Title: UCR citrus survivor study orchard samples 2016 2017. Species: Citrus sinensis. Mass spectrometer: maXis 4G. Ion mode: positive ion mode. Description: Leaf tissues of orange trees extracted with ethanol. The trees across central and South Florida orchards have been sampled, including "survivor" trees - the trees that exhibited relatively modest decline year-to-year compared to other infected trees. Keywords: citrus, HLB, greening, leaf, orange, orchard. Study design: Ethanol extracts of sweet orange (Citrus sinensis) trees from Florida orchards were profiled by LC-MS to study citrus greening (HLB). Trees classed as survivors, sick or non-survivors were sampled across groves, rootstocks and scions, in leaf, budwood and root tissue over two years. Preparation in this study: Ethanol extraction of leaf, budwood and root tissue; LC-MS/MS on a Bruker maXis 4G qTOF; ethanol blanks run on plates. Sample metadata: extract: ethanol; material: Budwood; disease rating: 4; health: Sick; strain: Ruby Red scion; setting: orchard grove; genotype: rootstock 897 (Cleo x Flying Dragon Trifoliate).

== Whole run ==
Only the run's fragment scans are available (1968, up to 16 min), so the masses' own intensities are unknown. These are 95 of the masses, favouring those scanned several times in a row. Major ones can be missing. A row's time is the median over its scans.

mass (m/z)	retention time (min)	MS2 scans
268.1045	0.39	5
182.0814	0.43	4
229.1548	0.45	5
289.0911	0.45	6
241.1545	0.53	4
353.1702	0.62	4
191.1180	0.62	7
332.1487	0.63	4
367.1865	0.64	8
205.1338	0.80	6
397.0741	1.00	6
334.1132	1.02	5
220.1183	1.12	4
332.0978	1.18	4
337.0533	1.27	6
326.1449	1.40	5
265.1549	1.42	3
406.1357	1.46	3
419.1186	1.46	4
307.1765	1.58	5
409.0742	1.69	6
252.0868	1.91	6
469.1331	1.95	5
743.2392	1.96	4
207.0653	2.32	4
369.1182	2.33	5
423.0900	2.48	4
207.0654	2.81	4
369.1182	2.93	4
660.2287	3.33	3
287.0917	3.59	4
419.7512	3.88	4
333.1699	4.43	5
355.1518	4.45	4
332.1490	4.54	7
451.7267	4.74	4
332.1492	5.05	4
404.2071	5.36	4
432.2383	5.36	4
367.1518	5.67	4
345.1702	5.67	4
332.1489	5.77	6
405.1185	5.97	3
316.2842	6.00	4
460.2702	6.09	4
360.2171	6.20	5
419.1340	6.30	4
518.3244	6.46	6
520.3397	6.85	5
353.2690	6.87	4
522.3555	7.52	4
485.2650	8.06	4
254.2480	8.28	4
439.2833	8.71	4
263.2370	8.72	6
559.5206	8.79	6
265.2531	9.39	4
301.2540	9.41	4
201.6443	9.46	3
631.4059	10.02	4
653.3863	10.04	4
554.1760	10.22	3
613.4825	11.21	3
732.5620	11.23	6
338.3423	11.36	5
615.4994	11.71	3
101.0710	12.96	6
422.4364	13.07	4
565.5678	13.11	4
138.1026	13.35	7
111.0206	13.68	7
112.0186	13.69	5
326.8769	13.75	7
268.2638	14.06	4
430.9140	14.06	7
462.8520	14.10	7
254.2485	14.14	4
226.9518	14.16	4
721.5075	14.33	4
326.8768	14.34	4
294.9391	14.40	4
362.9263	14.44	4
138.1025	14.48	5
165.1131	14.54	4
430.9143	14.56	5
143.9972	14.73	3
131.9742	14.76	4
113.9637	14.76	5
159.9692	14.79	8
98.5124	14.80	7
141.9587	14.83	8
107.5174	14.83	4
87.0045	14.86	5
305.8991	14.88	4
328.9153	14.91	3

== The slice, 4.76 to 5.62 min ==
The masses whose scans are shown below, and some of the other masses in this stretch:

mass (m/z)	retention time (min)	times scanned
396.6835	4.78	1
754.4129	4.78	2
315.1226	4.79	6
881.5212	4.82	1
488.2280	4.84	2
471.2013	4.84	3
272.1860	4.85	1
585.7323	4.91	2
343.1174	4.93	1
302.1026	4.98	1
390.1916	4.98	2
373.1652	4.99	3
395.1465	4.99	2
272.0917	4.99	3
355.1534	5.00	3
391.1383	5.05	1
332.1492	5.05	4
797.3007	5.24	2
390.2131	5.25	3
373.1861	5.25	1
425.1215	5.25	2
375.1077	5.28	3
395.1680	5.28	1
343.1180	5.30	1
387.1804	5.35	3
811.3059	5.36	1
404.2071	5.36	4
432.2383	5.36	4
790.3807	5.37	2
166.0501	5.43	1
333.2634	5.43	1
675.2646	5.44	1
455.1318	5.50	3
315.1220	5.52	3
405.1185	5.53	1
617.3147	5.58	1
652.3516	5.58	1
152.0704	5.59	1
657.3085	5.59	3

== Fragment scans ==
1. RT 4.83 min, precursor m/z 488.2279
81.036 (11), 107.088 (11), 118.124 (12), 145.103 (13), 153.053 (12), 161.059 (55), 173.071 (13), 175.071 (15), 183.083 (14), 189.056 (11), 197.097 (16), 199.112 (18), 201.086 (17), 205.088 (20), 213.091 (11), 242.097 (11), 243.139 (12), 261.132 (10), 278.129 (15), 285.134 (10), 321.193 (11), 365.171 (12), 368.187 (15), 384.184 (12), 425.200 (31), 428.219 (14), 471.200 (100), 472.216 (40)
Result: Ion formula probably C26H34NO8+. Class: Steroids and steroid derivatives.
Peak formulas, by exact mass: 161.059 C10H9O2+ | 189.056 C11H9O3+ | 199.112 C14H15O+ | 205.088 C15H11N+• | 213.091 C14H13O2+ | 242.097 C18H12N+ | 243.139 C16H19O2+ | 285.134 C14H21O6+ | 321.193 C18H27NO4+• | 368.187 C22H26NO4+ (loss of C4H8O4) | 428.219 C25H32O6+• | 471.200 C26H31O8+ (loss of NH3)

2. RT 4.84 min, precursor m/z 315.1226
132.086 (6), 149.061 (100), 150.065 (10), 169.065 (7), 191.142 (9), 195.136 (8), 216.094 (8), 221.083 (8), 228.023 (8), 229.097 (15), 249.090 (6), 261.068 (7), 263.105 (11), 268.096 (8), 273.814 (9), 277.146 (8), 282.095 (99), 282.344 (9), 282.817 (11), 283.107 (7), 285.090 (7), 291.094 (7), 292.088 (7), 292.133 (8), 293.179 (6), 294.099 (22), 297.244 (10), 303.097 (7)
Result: Ion formula probably C18H19O5+. This scan alone may not settle the call. Much of the strong signal is not assigned to this ion.

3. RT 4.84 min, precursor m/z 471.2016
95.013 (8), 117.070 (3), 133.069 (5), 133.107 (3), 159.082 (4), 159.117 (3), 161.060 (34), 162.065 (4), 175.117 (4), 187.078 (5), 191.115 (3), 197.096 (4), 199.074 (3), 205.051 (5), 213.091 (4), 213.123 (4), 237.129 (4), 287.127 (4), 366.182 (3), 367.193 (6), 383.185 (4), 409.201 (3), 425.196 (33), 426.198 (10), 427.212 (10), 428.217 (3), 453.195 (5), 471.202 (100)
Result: Tentatively Limonin, CC1(C)OC2CC(=O)OCC23C1CC(=O)C1(C)C3CCC2(C)C(c3ccoc3)OC(=O)C3OC321 (C26H30O8, [M+H]+). Class: Steroids and steroid derivatives.
Candidates for C26H30O8 [M+H]+, with the chance of each: Limonin, CC1(C)OC2CC(=O)OCC23C1CC(=O)C1(C)C3CCC2(C)C(c3ccoc3)OC(=O)C3OC321, p=0.57 | CC1(C)OC2CC(=O)OCC23C1CC(=O)C1(C)C3CCC2(C)C(c3ccco3)OC(=O)C3OC321, p=0.09 | CC1(C)OC2CCC(=O)OC23C1CC(=O)C1(C)C3CCC2(C)C(c3ccoc3)OC(=O)C3OC321, p=0.03 | CC1(O)CC2CC(=O)OCC23C1CC(=O)C1(C)C3CCC2(C)C(c3ccoc3)OC(=O)C3OC321, p=0.03 | not listed, p=0.28
Peak formulas, by exact mass: 95.013 C5H3O2+ | 117.070 C9H9+ | 159.117 C12H15+ | 161.060 C10H9O2+ | 197.096 C14H13O+ | 213.091 C14H13O2+ | 237.129 C17H17O+ | 287.127 C17H19O4+ (loss of C9H12O4) | 383.185 C23H27O5+ (loss of C3H4O3) | 409.201 C25H29O5+ (loss of CH2O3) | 425.196 C25H29O6+ (loss of CH2O2) | 427.212 C25H31O6+ (loss of CO2) | 471.202 C26H31O8+ (precursor)

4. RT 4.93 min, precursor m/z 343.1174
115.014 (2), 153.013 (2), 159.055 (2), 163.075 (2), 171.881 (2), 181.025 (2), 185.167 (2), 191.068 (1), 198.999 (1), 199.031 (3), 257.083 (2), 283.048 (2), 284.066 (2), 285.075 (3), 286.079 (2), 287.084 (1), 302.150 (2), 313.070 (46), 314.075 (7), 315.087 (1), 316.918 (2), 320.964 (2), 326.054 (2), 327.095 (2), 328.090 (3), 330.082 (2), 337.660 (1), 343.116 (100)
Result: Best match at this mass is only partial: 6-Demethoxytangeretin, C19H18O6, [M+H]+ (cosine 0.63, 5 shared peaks).

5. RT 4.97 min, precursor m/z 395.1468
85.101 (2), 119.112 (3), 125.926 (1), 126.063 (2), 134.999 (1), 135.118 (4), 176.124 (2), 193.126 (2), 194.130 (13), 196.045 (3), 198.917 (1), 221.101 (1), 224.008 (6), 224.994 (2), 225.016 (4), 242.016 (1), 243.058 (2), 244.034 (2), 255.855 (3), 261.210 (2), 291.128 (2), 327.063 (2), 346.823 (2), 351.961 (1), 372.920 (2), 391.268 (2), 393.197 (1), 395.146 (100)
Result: Likely formula C21H24O6 ([M+Na]+, ion C21H24NaO6+).

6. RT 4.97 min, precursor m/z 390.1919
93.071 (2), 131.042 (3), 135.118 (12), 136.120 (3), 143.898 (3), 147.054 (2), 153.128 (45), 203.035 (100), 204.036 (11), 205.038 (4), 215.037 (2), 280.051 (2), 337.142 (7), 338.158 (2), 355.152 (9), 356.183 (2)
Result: Elutes with scan 5, and the two masses fit one molecule, C21H24O6, as [M+Na]+ there and [M+NH4]+ here. That would make the ion C21H28NO6+.
Candidates for C21H24O6 [M+NH4]+, with the chance of each: 6',7'-Dihydroxybergamottin, CC(=CCOc1c2ccoc2cc2oc(=O)ccc12)CCC(O)C(C)(C)O, p=0.38 | CC(=CCOc1c2occc2cc2ccc(=O)oc12)CCC(O)C(C)(C)O, p=0.06 | CC(=CCOc1cc(=O)oc2cc3occc3cc12)CCC(O)C(C)(C)O, p=0.04 | CC(=CCOc1c2occc2cc2ccc(=O)oc12)CC(O)CC(C)(C)O, p=0.04 | not listed, p=0.48
Peak formulas, by exact mass: 153.128 C10H17O+ | 203.035 C11H7O4+ (loss of C10H21NO2)

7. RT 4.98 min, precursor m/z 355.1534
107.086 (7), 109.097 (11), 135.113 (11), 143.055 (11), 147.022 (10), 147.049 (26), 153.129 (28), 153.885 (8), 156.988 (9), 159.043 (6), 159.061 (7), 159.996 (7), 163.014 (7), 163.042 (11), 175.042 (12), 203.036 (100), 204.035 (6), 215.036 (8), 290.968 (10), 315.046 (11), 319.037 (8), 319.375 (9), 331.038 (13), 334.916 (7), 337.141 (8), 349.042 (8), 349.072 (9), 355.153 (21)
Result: The ion is C21H23O5+. Much of the strong signal is not assigned to this ion.

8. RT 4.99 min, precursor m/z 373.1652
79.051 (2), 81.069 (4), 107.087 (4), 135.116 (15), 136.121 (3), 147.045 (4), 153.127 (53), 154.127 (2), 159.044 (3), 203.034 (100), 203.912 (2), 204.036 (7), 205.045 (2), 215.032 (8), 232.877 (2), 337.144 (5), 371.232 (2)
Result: Appears at about the same time as scan 5, and together they fit one molecule, C21H24O6, as [M+Na]+ there and [M+H]+ here. Likely 6',7'-Dihydroxybergamottin, CC(=CCOc1c2ccoc2cc2oc(=O)ccc12)CCC(O)C(C)(C)O (C21H24O6, [M+H]+). Class: Coumarins and derivatives.
Candidates for C21H24O6 [M+H]+, with the chance of each: 6',7'-Dihydroxybergamottin, CC(=CCOc1c2ccoc2cc2oc(=O)ccc12)CCC(O)C(C)(C)O, p=0.70 | CC(=CCOc1c2occc2cc2ccc(=O)oc12)CCC(O)C(C)(C)O, p=0.03 | CC(=CCOc1cc(=O)oc2cc3occc3cc12)CCC(O)C(C)(C)O, p=0.03 | not listed, p=0.24
Peak formulas, by exact mass: 135.116 C10H15+ | 153.127 C10H17O+ | 203.034 C11H7O4+ (*Oc1c2ccoc2cc2oc(=O)ccc12) | 337.144 C21H21O4+ (loss of 2 H2O)

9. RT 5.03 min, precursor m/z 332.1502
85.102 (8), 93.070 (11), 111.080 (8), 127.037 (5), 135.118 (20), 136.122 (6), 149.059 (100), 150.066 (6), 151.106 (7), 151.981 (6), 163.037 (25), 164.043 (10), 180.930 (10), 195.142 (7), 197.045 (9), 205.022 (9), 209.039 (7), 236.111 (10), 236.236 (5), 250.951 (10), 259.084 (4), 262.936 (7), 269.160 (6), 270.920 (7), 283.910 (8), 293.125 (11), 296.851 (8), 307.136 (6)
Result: The ion is C18H22NO5+. This scan alone may not settle the call.
Peak formulas, by exact mass: 85.102 C6H13+ | 93.070 C7H9+ | 111.080 C7H11O+ | 149.059 C9H9O2+ (loss of C9H13NO3) | 197.045 C9H9O5+ (loss of C9H13N) | 293.125 C15H19NO5+•

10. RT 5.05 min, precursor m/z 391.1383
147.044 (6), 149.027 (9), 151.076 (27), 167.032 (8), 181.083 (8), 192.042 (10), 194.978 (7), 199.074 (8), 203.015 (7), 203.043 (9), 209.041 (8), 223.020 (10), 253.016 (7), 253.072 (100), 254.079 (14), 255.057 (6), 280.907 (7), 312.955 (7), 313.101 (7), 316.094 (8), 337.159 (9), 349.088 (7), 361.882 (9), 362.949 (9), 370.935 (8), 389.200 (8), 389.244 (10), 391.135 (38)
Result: Ion formula probably C20H23O8+. This scan alone may not settle the call.
Peak formulas, by exact mass: 147.044 C9H7O2+ | 151.076 C9H11O2+ | 253.072 C12H13O6+ (loss of C8H10O2) | 254.079 C12H14O6+• | 391.135 C20H23O8+ (precursor)

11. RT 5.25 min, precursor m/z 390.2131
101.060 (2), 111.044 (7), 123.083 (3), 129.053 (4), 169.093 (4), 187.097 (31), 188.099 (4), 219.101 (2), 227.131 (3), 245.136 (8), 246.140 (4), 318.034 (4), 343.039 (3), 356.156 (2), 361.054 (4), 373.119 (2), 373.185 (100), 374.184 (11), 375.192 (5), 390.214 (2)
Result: Likely formula C18H28O8 ([M+NH4]+, ion C18H32NO8+). This scan alone may not settle the call.
Peak formulas, by exact mass: 111.044 C6H7O2+ | 187.097 C9H15O4+ | 373.185 C18H29O8+ (loss of NH3) | 390.214 C18H32NO8+ (precursor)

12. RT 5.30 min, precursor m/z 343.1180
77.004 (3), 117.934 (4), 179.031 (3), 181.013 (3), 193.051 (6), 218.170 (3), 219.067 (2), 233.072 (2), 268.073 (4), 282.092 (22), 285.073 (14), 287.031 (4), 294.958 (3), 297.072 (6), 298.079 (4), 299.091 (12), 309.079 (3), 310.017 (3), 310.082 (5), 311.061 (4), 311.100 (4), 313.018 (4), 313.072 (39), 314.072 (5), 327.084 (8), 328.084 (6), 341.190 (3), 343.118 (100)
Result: [M+H]+ of C19H18O6; a weak lead is Scutellarein tetramethyl ether, COc1ccc(-c2cc(=O)c3c(OC)c(OC)c(OC)cc3o2)cc1 or something close to it.

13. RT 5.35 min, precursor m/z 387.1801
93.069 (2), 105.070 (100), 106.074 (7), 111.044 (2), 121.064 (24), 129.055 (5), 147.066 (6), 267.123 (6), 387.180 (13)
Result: Tentatively Cc1ccc(C2OC3COC(c4ccc(C)cc4)OC3C(C(O)CO)O2)cc1 (C22H26O6, [M+H]+).
Candidates for C22H26O6 [M+H]+, with the chance of each: Cc1ccc(C2OC3COC(c4ccc(C)cc4)OC3C(C(O)CO)O2)cc1, p=0.51 | Cc1ccc(C2OCC(C3OC(c4ccc(C)cc4)OC3C(O)CO)O2)cc1, p=0.05 | Cc1ccc(C2OCC(C(O)C(O)C3COC(c4ccc(C)cc4)O3)O2)cc1, p=0.04 | not listed, p=0.40
Peak formulas, by exact mass: 105.070 C8H9+ | 121.064 C8H9O+ | 129.055 C6H9O3+ | 147.066 C6H11O4+ | 267.123 C14H19O5+ (loss of C8H8O) | 387.180 C22H27O6+ (precursor)

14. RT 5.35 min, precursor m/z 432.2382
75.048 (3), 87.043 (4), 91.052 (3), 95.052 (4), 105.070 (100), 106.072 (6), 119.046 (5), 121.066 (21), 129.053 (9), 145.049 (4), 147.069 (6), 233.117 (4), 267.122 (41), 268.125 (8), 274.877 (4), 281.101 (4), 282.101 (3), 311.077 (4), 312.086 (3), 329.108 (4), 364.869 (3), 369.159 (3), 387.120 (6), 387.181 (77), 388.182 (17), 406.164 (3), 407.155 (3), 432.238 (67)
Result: Mass differences fit C2H7N to 387.181. Small ions: 105.070 C8H9+.

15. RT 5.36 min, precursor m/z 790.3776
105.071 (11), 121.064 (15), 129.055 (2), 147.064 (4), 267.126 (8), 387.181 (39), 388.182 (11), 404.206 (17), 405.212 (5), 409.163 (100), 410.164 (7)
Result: Comes out with scan 13, and the two masses fit one molecule, C22H26O6, as [M+H]+ there and [2M+NH4]+ here. The ion is then C44H56NO12+.

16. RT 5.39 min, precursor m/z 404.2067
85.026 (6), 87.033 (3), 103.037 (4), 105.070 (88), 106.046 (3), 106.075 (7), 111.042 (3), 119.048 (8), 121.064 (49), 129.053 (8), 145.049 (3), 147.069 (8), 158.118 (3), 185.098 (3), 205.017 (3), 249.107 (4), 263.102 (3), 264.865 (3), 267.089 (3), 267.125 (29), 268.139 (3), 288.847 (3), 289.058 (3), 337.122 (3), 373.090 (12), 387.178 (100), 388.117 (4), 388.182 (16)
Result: Elutes with scan 13, and the two masses fit one molecule, C22H26O6, as [M+H]+ there and [M+NH4]+ here. So this ion is probably C22H30NO6+.
Peak formulas, by exact mass: 105.070 C8H9+ | 121.064 C8H9O+ | 267.125 C17H17NO2+•

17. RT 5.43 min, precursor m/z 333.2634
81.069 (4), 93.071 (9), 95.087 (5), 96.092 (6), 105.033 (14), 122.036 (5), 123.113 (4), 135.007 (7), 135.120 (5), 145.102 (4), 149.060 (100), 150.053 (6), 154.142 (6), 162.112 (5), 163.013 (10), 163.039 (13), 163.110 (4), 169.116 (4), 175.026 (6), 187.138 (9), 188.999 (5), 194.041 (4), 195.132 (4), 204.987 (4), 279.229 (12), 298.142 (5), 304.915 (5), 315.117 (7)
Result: Ion formula probably C18H37O5+. This spectrum alone may not be enough to confirm it.

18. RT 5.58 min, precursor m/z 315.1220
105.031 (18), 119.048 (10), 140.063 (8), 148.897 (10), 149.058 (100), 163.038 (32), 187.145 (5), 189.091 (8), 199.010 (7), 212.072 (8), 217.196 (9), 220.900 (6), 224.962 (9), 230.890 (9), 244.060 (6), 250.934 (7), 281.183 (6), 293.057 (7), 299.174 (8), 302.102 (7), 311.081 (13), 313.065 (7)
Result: Ion formula probably C18H19O5+. This scan alone may not settle the call. Much of the strong signal is not assigned to this ion.

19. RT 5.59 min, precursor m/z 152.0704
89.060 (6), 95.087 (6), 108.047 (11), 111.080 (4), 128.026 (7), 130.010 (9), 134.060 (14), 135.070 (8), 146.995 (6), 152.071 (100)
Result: The ion is C8H10NO2+.

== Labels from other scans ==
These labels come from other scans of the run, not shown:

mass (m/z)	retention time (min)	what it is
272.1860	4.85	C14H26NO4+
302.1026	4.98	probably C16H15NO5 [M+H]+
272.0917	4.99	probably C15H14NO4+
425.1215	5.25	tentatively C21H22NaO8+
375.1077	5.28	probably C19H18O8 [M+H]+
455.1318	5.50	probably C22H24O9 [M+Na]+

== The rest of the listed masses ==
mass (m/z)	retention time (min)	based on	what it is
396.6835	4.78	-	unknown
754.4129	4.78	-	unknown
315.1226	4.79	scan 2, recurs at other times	tentatively C18H19O5+ (the spectrum may be mixed) (perhaps background, or a peak's tail)
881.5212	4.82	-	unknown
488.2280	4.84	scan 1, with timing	probably [M+NH4]+ of the molecule that gives 471.2013 (tentatively Limonin)
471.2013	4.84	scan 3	tentatively Limonin, C26H30O8 [M+H]+
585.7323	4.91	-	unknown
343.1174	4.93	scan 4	unknown
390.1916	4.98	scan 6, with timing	probably [M+NH4]+ of the molecule that gives 373.1652 (likely 6',7'-Dihydroxybergamottin)
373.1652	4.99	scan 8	likely 6',7'-Dihydroxybergamottin, C21H24O6 [M+H]+
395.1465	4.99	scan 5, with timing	probably [M+Na]+ of the molecule that gives 373.1652 (likely 6',7'-Dihydroxybergamottin)
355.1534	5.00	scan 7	probably C21H23O5+ (the spectrum may be mixed)
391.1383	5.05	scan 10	tentatively C20H23O8+
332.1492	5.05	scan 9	probably C18H22NO5+
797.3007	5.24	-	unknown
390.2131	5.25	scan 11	probably C18H28O8 [M+NH4]+
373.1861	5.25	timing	probably [M+H]+ of the molecule that gives 390.2131 (C18H28O8)
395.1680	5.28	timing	probably [M+Na]+ of the molecule that gives 390.2131 (C18H28O8)
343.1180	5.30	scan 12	tentatively Scutellarein tetramethyl ether or an isomer, C19H18O6 [M+H]+
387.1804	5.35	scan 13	tentatively Cc1ccc(C2OC3COC(c4ccc(C)cc4)OC3C(C(O)CO)O2)cc1, C22H26O6 [M+H]+
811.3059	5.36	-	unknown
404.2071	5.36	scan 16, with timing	probably [M+NH4]+ of the molecule that gives 387.1804 (C22H26O6)
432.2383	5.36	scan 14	unknown
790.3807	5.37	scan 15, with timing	probably [2M+NH4]+ of the molecule that gives 387.1804 (C22H26O6)
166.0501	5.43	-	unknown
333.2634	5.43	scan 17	tentatively C18H37O5+
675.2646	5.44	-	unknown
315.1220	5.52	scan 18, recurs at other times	tentatively C18H19O5+ (the spectrum may be mixed) (perhaps background, or a peak's tail)
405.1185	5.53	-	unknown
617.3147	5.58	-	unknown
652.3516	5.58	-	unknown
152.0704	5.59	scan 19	probably C8H10NO2+
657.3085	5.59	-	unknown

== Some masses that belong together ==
- At 4.84 min, 2 masses probably come from one molecule, tentatively Limonin (C26H30O8): 471.2013 [M+H]+ and 488.2280 [M+NH4]+.
- At 4.99 min, 3 masses probably come from one molecule, likely 6',7'-Dihydroxybergamottin (C21H24O6): 373.1652 [M+H]+, 395.1465 [M+Na]+ and 390.1916 [M+NH4]+.
- At 5.25 min, 3 masses probably come from one molecule, C18H28O8: 390.2131 [M+NH4]+, 373.1861 [M+H]+ and 395.1680 [M+Na]+.
- At 5.35 min, 3 masses probably come from one molecule, tentatively Cc1ccc(C2OC3COC(c4ccc(C)cc4)OC3C(C(O)CO)O2)cc1 (C22H26O6): 387.1804 [M+H]+, 404.2071 [M+NH4]+ and 790.3807 [2M+NH4]+.